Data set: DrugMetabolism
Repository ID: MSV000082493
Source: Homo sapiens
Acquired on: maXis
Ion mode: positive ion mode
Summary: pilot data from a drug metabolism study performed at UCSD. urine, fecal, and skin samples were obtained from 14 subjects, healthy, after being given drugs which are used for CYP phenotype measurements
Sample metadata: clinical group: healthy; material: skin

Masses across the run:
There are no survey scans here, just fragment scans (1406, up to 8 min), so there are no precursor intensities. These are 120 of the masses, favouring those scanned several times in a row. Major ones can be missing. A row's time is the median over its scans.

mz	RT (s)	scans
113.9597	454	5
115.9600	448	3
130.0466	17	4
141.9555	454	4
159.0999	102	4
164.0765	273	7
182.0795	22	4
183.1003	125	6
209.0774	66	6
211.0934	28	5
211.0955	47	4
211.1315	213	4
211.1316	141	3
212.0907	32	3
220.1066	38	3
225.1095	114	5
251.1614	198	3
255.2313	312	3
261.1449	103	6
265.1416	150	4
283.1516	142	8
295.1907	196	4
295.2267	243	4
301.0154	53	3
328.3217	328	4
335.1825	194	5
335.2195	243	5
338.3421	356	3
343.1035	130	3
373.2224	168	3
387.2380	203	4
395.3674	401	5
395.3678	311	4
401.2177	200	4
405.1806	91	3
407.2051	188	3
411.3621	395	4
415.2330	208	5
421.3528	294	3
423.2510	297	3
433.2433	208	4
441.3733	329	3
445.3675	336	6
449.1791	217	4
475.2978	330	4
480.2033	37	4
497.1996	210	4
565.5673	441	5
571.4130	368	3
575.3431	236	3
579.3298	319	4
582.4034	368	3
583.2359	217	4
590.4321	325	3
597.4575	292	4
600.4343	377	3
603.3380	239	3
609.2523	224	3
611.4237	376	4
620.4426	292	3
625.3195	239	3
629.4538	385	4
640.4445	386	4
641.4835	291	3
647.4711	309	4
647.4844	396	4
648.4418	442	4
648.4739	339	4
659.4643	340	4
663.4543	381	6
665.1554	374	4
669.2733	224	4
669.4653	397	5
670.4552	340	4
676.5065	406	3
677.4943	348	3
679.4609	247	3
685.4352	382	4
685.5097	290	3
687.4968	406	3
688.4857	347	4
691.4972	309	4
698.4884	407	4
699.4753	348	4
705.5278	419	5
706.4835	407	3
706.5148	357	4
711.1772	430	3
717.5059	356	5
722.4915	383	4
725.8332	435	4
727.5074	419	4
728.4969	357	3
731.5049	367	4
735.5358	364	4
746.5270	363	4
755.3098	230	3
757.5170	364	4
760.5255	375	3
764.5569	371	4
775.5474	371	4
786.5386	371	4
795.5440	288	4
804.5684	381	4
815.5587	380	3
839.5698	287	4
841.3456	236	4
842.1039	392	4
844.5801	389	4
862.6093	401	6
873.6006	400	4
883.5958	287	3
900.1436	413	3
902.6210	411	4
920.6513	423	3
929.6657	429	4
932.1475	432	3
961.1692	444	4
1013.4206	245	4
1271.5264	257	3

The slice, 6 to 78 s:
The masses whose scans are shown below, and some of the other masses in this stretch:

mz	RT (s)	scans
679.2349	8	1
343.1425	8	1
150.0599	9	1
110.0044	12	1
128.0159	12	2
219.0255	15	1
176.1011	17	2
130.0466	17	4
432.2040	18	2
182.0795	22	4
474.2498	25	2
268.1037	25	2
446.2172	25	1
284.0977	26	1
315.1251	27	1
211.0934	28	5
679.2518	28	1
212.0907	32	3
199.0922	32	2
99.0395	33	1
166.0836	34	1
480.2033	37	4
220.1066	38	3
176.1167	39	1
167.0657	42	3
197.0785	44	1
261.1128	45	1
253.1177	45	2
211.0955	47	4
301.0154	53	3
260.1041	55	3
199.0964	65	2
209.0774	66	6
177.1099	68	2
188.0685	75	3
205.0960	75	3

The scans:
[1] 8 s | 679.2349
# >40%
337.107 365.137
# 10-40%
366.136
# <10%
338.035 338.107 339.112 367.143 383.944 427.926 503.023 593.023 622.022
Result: Candidate ion formulas, none certain: C36H39O13+, score 0.22; C43H35O8+, score 0.18.

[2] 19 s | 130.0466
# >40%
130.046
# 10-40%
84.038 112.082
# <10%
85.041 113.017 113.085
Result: The ion is C3H9NNaO3+. This scan alone may not settle the call.

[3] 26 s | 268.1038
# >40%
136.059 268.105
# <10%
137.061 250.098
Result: Likely formula C10H13N5O4 ([M+H]+, ion C10H14N5O4+). Confidence 0.84.
Possible structures for C10H13N5O4 [M+H]+ (probability):
Adenosine, Nc1ncnc2c1ncn2C1OC(CO)C(O)C1O, p=25%
2-(6-aminopurin-9-yl)-5-methoxyoxolane-3,4-diol, COC1OC(n2cnc3c(N)ncnc32)C(O)C1O, p=4%
none of these, p=71%

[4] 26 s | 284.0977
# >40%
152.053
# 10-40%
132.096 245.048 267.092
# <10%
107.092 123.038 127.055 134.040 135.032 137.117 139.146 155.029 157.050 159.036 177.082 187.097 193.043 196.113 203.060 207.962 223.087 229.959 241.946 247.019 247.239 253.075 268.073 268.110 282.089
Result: Best ion formula, uncertain: C10H14N5O5+. Confidence 0.55.
Assigned peaks:
123.038 C2H7N2O4+ (C8H7N3O lost)

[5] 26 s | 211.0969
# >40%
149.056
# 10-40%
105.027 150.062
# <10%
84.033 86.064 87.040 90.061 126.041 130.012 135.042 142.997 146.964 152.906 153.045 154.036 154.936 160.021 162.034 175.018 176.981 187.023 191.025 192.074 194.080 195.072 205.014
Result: The ion is C11H15O4+. This scan alone may not settle the call. Some main peaks are unassigned, so the spectrum may be mixed.

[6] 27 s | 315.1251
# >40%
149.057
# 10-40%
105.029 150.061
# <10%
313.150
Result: Likely Diethylene glycol dibenzoate, O=C(OCCOCCOC(=O)c1ccccc1)c1ccccc1 (C18H18O5, [M+H]+). This scan alone may not settle the call. Confidence 0.82.
Assigned peaks:
149.057 C9H9O2+ (C9H10O3 lost)
Possible structures for C18H18O5 [M+H]+ (probability):
Diethylene glycol dibenzoate, O=C(OCCOCCOC(=O)c1ccccc1)c1ccccc1, p=82%
none of these, p=18%

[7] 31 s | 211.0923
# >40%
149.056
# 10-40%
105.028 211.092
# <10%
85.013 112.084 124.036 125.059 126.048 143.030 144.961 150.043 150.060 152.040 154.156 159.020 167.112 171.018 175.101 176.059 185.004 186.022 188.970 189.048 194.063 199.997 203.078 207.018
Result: Best ion formula, uncertain: C9H16NaO4+. This scan alone may not settle the call. Confidence 0.80.
Assigned peaks:
211.092 precursor
149.056 C7H10NaO2+ (C2H6O2 lost)
125.059 C7H9O2+

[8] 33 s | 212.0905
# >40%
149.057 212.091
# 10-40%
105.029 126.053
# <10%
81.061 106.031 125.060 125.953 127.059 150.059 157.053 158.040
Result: Likely formula C10H10O4 ([M+NH4]+, ion C10H14NO4+). Some main peaks are unassigned, so the spectrum may be mixed.

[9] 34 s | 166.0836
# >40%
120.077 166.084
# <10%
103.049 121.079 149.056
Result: Best ion formula, uncertain: C7H13NNaO2+. This ion alone may not settle the call. Confidence 0.64.
Assigned peaks:
166.084 precursor
149.056 C7H10NaO2+ (NH3 lost)
120.077 C6H11NNa+ (CH2O2 lost)

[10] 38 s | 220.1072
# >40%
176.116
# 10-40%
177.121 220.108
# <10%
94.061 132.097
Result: Best ion formula, uncertain: C11H14N3O2+. The call may need more than this one scan. Confidence 0.55.
Assigned peaks:
220.108 precursor
176.116 C10H14N3+ (CO2 lost)

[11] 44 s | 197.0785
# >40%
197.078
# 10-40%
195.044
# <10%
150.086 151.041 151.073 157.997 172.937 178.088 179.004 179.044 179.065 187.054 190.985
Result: Best ion formula, uncertain: C10H13O4+. The call may need more than this one scan.

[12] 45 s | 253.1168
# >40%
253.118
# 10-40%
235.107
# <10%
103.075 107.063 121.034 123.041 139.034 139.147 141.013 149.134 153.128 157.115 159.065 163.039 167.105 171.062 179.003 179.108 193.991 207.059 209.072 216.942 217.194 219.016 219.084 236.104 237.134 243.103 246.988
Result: Best ion formula, uncertain: C12H17N2O4+. This scan alone may not settle the call.

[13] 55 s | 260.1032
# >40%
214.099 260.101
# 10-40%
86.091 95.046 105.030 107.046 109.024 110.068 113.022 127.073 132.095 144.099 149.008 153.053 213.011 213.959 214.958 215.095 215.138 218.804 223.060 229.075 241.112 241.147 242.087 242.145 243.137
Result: Best ion formula, uncertain: C13H14N3O3+.

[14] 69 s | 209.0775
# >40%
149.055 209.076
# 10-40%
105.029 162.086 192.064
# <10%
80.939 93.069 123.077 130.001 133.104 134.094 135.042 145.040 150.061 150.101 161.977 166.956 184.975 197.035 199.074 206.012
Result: Best ion formula, uncertain: C9H14NaO4+. This scan alone may not settle the call.

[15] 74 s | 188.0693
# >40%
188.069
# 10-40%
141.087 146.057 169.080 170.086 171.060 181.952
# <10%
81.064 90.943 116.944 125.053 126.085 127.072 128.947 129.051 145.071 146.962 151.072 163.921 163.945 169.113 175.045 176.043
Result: The ion is C11H10NO2+. This scan alone may not settle the call. Some main peaks are unassigned, so the spectrum may be mixed.

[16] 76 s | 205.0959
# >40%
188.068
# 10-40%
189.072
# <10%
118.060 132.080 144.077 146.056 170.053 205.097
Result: Likely Tryptophan, NC(Cc1c[nH]c2ccccc12)C(=O)O (C11H12N2O2, [M+H]+). This scan alone may not settle the call. Confidence 0.87.
Assigned peaks:
205.097 precursor
188.068 C11H10NO2+ (NH3 lost)
Possible structures for C11H12N2O2 [M+H]+ (probability):
Tryptophan, NC(Cc1c[nH]c2ccccc12)C(=O)O, p=87%
none of these, p=13%

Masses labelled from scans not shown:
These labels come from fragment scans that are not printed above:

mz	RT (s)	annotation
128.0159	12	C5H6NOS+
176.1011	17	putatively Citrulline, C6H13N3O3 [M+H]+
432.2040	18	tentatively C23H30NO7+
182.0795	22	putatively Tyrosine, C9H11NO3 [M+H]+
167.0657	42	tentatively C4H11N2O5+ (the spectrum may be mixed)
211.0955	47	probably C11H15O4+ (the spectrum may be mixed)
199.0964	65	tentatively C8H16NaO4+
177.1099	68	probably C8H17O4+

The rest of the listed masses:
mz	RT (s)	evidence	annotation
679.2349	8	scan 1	unknown
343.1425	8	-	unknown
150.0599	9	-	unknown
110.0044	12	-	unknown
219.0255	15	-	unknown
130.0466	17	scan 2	probably C3H9NNaO3+
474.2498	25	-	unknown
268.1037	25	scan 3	probably C10H13N5O4 [M+H]+
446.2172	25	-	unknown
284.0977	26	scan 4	tentatively C10H14N5O5+
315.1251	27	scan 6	likely Diethylene glycol dibenzoate, C18H18O5 [M+H]+, usually a lab contaminant
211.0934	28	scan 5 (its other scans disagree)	probably C11H15O4+ (the spectrum may be mixed)
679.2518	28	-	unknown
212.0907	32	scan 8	probably C10H10O4 [M+NH4]+ (the spectrum may be mixed)
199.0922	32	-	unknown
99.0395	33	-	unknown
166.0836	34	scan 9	tentatively C7H13NNaO2+
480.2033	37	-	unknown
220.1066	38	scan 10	tentatively C11H14N3O2+
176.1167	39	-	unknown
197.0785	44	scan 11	tentatively C10H13O4+
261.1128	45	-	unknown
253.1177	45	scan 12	tentatively C12H17N2O4+
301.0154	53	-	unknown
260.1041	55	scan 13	tentatively C13H14N3O3+
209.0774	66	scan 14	tentatively C9H14NaO4+
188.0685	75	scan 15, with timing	probably [M+H-NH3]+ of the molecule that gives 205.0960 (likely Tryptophan)
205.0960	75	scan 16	likely Tryptophan, C11H12N2O2 [M+H]+

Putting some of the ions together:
- At 75 s, 2 masses probably come from one molecule, likely Tryptophan (C11H12N2O2): 205.0960 [M+H]+ and 188.0685 [M+H-NH3]+.